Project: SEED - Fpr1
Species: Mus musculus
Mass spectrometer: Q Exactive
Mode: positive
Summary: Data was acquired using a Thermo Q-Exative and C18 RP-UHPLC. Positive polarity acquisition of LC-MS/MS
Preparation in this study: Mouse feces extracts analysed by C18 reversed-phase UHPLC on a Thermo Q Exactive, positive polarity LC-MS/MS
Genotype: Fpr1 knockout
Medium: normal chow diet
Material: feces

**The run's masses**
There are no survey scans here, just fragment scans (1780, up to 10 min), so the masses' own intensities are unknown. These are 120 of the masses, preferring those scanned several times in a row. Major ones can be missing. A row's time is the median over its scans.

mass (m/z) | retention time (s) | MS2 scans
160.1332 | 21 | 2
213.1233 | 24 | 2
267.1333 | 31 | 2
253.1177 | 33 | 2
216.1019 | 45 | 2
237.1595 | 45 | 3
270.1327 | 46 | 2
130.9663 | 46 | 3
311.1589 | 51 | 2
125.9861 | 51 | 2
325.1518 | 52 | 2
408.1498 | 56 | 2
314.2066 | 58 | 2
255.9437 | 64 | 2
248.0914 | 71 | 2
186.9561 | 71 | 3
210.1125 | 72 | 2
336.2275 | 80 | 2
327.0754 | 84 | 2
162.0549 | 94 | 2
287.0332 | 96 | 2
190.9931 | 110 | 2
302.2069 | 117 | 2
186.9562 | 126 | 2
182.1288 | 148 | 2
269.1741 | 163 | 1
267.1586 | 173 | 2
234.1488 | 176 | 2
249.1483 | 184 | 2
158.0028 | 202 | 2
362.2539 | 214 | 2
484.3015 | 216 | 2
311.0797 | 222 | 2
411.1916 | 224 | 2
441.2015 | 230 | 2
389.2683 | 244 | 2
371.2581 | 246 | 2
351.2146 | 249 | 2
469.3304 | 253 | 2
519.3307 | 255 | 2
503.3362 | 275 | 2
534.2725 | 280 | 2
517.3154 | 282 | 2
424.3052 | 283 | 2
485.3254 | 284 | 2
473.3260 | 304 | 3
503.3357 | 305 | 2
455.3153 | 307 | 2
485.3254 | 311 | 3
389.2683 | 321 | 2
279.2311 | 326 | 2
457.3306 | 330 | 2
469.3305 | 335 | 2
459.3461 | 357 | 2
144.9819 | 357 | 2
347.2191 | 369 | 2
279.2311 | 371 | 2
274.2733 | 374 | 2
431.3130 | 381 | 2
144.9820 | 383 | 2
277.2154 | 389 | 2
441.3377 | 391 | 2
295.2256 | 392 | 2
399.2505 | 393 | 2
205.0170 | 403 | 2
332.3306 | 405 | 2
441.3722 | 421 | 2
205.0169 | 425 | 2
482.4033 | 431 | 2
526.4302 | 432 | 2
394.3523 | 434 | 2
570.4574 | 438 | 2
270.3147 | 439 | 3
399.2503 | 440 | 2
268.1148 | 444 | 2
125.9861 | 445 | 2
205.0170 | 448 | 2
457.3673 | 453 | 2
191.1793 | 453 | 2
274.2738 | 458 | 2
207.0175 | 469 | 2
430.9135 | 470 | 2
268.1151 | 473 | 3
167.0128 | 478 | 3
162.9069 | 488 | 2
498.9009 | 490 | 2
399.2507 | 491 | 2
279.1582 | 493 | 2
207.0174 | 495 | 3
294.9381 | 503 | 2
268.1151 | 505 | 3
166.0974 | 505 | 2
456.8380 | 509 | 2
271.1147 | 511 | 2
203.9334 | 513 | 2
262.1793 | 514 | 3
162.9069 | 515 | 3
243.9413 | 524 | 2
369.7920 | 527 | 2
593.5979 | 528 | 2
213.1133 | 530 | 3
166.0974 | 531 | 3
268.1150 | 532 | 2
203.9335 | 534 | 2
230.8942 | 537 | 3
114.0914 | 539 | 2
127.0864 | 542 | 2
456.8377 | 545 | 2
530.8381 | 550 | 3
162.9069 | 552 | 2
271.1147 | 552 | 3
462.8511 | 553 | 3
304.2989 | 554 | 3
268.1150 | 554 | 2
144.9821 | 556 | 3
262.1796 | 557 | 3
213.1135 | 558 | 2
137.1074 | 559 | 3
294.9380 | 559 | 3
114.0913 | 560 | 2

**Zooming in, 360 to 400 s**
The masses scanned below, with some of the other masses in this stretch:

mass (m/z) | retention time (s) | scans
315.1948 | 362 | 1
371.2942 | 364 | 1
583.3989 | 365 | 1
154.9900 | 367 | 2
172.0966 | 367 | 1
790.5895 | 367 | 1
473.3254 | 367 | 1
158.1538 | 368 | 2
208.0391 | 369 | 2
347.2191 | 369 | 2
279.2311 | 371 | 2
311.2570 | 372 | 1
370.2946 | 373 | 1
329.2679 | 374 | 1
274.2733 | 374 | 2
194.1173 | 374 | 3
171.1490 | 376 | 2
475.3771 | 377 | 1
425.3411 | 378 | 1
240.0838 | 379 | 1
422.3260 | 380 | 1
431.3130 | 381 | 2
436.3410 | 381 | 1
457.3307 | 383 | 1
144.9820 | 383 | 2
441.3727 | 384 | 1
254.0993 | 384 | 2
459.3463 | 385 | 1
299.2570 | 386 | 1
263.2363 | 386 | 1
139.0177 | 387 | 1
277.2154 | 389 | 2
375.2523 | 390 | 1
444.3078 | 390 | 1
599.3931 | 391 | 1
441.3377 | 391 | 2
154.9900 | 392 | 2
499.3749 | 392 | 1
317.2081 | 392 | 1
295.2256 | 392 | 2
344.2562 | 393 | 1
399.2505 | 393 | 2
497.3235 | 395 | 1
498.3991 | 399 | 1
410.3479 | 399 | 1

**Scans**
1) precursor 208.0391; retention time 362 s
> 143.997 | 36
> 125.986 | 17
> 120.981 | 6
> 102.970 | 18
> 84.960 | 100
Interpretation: Likely calcium adduct ion: CaC7H10N3O2+. Estimated probability 0.80.

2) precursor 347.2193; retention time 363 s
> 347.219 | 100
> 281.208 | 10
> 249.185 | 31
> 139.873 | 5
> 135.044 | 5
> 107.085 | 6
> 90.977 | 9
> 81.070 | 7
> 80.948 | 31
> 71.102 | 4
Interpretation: Best ion formula, uncertain: C19H32NaO4+. Another ion of the same compound would help confirm this. Estimated probability 0.55.
Peak formulas, by exact mass: m/z 81.070 C6H9+; m/z 107.085 C8H11+; m/z 135.044 C8H7O2+; m/z 249.185 C16H25O2+ (loss of C3H7NaO2); m/z 281.208 C15H30NaO3+ (loss of C4H2O); m/z 347.219 C19H32NaO4+ (precursor)

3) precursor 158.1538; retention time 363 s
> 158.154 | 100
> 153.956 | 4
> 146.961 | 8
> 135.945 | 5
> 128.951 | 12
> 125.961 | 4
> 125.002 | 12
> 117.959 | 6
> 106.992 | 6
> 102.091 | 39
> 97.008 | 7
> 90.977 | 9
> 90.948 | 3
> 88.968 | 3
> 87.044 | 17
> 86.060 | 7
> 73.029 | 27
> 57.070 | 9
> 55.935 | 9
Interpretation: Likely formula C9H19NO ([M+H]+, ion C9H20NO+).

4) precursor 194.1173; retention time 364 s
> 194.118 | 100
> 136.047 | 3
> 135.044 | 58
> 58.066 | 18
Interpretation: Tentatively (4-carboxyphenyl)methyl-trimethylazanium, C[N+](C)(C)Cc1ccc(C(=O)O)cc1 (C11H16NO2, [M]+). Estimated probability 0.58.
Chance of each structure for C11H16NO2 [M]+: (4-carboxyphenyl)methyl-trimethylazanium, C[N+](C)(C)Cc1ccc(C(=O)O)cc1 (0.58); (3-carboxyphenyl)methyl-trimethylazanium, C[N+](C)(C)Cc1cccc(C(=O)O)c1 (0.06); other (0.36)
Peak formulas, by exact mass: m/z 58.066 C3H8N+ (loss of C8H8O2); m/z 135.044 C8H7O2+ (loss of C3H9N); m/z 194.118 C11H16NO2+ (precursor)

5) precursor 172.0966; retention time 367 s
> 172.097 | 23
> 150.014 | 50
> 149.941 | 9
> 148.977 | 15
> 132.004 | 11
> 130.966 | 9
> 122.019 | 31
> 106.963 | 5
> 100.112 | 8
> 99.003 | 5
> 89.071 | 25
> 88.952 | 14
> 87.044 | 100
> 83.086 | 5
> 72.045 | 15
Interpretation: Best ion formula, uncertain: C8H14NO3+.

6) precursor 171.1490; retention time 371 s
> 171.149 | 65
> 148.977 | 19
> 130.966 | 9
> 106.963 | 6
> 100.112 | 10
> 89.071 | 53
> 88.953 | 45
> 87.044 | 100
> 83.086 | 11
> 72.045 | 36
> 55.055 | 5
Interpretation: Likely formula C9H18N2O ([M+H]+, ion C9H19N2O+).

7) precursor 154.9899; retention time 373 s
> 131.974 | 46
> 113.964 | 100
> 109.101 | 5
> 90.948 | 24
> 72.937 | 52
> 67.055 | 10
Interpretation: Reads as inorganic or metal-containing ion. Estimated probability 0.80.

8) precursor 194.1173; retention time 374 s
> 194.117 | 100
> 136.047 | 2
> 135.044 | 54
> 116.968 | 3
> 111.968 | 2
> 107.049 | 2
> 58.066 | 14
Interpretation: Tentatively (4-carboxyphenyl)methyl-trimethylazanium, C[N+](C)(C)Cc1ccc(C(=O)O)cc1 (C11H16NO2, [M]+). Estimated probability 0.58.
Chance of each structure for C11H16NO2 [M]+: (4-carboxyphenyl)methyl-trimethylazanium, C[N+](C)(C)Cc1ccc(C(=O)O)cc1 (0.58); (3-carboxyphenyl)methyl-trimethylazanium, C[N+](C)(C)Cc1cccc(C(=O)O)c1 (0.06); other (0.36)
Peak formulas, by exact mass: m/z 58.066 C3H8N+ (loss of C8H8O2); m/z 107.049 C7H7O+ (loss of C4H9NO); m/z 135.044 C8H7O2+ (loss of C3H9N); m/z 194.117 C11H16NO2+ (precursor)

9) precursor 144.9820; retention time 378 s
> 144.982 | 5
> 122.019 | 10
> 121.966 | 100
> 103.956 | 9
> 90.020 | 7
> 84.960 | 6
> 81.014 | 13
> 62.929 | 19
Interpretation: Reads as inorganic or metal-containing ion. Estimated probability 0.80.

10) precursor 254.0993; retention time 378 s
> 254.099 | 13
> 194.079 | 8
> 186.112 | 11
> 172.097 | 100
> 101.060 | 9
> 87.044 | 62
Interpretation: Tentatively 2-[acetyl(2-acetyloxyethyl)amino]ethyl acetate, CC(=O)OCCN(CCOC(C)=O)C(C)=O (C10H17NO5, [M+Na]+). Estimated probability 0.64. Likely class: Carboxylic acids and derivatives.
Chance of each structure for C10H17NO5 [M+Na]+: 2-[acetyl(2-acetyloxyethyl)amino]ethyl acetate, CC(=O)OCCN(CCOC(C)=O)C(C)=O (0.64); other (0.36)
Peak formulas, by exact mass: m/z 87.044 C4H7O2+ (loss of C6H10NNaO3); m/z 101.060 C5H9O2+ (loss of C5H8NNaO3); m/z 172.097 C8H14NO3+ (loss of C2H3NaO2); m/z 186.112 C9H16NO3+ (loss of CHNaO2); m/z 194.079 C8H13NNaO3+ (loss of C2H4O2); m/z 254.099 C10H17NNaO5+ (precursor)

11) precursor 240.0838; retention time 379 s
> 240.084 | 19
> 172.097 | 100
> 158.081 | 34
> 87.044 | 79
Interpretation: Likely formula C9H15NO5 ([M+Na]+, ion C9H15NNaO5+). Another ion of the same compound would help confirm this. Estimated probability 0.86.
Peak formulas, by exact mass: m/z 87.044 C4H7O2+ (loss of C5H8NNaO3); m/z 158.081 C7H12NO3+ (loss of C2H3NaO2); m/z 172.097 C8H14NO3+ (loss of CHNaO2); m/z 240.084 C9H15NNaO5+ (precursor)

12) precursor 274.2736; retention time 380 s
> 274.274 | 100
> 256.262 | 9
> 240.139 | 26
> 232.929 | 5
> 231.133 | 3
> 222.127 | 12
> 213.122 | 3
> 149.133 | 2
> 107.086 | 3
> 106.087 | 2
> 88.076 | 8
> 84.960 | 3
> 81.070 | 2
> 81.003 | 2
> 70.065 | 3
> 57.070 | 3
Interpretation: The ion is C16H36NO2+. A better scan would help confirm this.

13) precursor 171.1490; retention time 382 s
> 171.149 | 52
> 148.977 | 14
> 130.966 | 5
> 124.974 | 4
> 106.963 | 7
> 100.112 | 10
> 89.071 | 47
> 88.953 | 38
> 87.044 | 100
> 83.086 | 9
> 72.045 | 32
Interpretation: Likely formula C9H18N2O ([M+H]+, ion C9H19N2O+). Some main peaks are unassigned, so the spectrum may be mixed.

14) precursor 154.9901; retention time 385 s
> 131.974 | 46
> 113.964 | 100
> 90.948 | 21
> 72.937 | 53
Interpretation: Reads as inorganic or metal-containing ion. Estimated probability 0.80.

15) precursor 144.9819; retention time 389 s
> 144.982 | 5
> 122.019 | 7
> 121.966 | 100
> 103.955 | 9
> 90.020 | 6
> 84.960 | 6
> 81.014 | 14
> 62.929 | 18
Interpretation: Reads as inorganic or metal-containing ion. Estimated probability 0.80.

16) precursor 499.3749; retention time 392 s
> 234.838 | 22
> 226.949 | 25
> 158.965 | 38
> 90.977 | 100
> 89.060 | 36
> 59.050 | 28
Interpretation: Small ions: 89.060 C4H9O2+, 59.050 C3H7O+. Commonly read as 89.060 (polyethylene glycol unit), though other structures fit. Formula: undetermined. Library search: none.

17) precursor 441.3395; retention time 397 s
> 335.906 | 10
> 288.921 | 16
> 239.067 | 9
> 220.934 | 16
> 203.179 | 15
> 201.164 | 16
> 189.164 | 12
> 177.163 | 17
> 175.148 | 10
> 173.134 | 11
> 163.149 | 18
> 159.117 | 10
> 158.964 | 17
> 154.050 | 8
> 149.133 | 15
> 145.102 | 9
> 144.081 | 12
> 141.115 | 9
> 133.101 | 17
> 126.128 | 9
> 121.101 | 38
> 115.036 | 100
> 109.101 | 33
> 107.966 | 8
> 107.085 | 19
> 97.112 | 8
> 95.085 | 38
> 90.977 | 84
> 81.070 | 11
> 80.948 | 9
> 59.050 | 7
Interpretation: Small ions: 163.149 C12H19+, 159.117 C12H15+, 149.133 C11H17+, 145.102 C11H13+, 144.081 C10H10N+, 133.101 C10H13+, 126.128 C8H16N+, 121.101 C9H13+, 109.101 C8H13+, 107.085 C8H11+, 95.085 C7H11+, 81.070 C6H9+, 59.050 C3H7O+. Formula: undetermined. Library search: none.

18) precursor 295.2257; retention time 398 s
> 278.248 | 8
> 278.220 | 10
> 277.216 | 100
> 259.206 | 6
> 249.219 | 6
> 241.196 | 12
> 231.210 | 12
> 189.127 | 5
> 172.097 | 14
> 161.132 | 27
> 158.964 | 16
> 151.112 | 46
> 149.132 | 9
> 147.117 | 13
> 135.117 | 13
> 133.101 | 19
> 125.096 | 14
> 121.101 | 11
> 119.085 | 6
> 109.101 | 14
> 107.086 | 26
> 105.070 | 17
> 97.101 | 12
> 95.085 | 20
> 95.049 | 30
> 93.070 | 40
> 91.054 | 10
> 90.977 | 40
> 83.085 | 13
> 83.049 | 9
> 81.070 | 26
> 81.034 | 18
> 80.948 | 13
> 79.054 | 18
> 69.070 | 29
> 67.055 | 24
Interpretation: Tentatively the lipid FA 18:3;O (C18H30O3, [M+H]+). Estimated probability 0.64.
Peak formulas, by exact mass: m/z 67.055 C5H7+; m/z 69.070 C5H9+; m/z 79.054 C6H7+; m/z 81.034 C5H5O+; m/z 81.070 C6H9+; m/z 83.049 C5H7O+; m/z 83.085 C6H11+; m/z 91.054 C7H7+; m/z 93.070 C7H9+; m/z 95.049 C6H7O+; m/z 95.085 C7H11+; m/z 97.101 C7H13+ (loss of C11H18O3); m/z 105.070 C8H9+ (loss of C10H22O3); m/z 107.086 C8H11+ (loss of C10H20O3); m/z 109.101 C8H13+ (loss of C10H18O3); m/z 119.085 C9H11+ (loss of C9H20O3); m/z 121.101 C9H13+ (loss of C9H18O3); m/z 125.096 C8H13O+ (loss of C10H18O2); m/z 133.101 C10H13+ (loss of C8H18O3); m/z 135.117 C10H15+ (loss of C8H16O3); m/z 147.117 C11H15+ (loss of C7H16O3); m/z 149.132 C11H17+ (loss of C7H14O3); m/z 151.112 C10H15O+ (loss of C8H16O2); m/z 161.132 C12H17+ (loss of C6H14O3); m/z 231.210 C17H27+ (loss of CH2O2 + H2O); m/z 241.196 C18H25+ (loss of 3 H2O); m/z 259.206 C18H27O+ (loss of 2 H2O); m/z 277.216 C18H29O2+ (loss of H2O)

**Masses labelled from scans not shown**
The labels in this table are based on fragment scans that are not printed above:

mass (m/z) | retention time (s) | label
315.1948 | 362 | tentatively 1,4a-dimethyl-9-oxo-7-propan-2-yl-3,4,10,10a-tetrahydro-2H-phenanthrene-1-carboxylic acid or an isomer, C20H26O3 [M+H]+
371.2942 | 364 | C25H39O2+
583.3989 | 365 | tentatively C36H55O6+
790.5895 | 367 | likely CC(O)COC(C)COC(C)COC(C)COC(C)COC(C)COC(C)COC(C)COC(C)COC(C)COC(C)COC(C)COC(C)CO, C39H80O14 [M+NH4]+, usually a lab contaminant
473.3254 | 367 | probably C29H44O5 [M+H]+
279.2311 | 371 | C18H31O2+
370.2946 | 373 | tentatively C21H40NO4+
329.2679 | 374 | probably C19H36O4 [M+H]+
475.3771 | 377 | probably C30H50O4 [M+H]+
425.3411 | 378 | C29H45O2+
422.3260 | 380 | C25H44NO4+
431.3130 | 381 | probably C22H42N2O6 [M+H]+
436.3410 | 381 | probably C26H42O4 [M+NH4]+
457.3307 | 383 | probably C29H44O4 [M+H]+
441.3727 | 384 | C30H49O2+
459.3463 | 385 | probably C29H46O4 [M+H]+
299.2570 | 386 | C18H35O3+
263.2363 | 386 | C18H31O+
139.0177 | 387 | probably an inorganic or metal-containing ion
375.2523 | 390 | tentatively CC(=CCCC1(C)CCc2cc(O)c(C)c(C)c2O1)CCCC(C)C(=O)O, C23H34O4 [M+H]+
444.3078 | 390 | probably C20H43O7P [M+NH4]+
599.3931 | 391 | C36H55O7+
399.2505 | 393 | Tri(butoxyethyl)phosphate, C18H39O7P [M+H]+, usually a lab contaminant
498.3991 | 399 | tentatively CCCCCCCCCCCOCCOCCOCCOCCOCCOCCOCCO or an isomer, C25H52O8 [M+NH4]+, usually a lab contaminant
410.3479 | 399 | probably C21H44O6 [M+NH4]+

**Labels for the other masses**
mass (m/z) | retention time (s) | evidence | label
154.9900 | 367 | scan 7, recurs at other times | probably an inorganic or metal-containing ion (perhaps background, or a peak's tail)
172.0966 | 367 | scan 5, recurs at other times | tentatively C8H14NO3+ (perhaps background, or a peak's tail)
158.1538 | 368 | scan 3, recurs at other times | probably C9H19NO [M+H]+ (perhaps background, or a peak's tail)
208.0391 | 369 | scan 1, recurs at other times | probably a calcium adduct ion (perhaps background, or a peak's tail)
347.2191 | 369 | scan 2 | tentatively C19H32NaO4+
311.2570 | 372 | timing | probably [M+H-H2O]+ of the molecule that gives 329.2679 (C19H36O4)
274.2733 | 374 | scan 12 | probably C16H36NO2+
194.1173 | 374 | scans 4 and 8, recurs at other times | tentatively (4-carboxyphenyl)methyl-trimethylazanium, C11H16NO2 [M]+, usually a lab contaminant (perhaps background, or a peak's tail)
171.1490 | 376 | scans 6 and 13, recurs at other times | probably C9H18N2O [M+H]+ (perhaps background, or a peak's tail)
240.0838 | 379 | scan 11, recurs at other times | probably C9H15NO5 [M+Na]+ (perhaps background, or a peak's tail)
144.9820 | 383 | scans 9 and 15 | probably an inorganic or metal-containing ion
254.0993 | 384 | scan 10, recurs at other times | tentatively 2-[acetyl(2-acetyloxyethyl)amino]ethyl acetate, C10H17NO5 [M+Na]+, usually a lab contaminant (perhaps background, or a peak's tail)
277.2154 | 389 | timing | probably [M+H-H2O]+ of the molecule that gives 295.2256 (tentatively FA 18:3;O)
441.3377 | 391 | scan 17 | unlabelled
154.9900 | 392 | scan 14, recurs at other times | probably an inorganic or metal-containing ion (perhaps background, or a peak's tail)
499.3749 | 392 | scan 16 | unlabelled
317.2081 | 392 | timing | probably [M+Na]+ of the molecule that gives 295.2256 (tentatively FA 18:3;O)
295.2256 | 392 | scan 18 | tentatively FA 18:3;O, C18H30O3 [M+H]+
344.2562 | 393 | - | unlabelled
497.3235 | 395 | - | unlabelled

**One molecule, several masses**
- At 374 s, 2 masses probably come from one molecule, C19H36O4: 329.2679 [M+H]+ and 311.2570 [M+H-H2O]+.
- At 392 s, 3 masses probably come from one molecule, tentatively FA 18:3;O (C18H30O3): 295.2256 [M+H]+, 317.2081 [M+Na]+ and 277.2154 [M+H-H2O]+.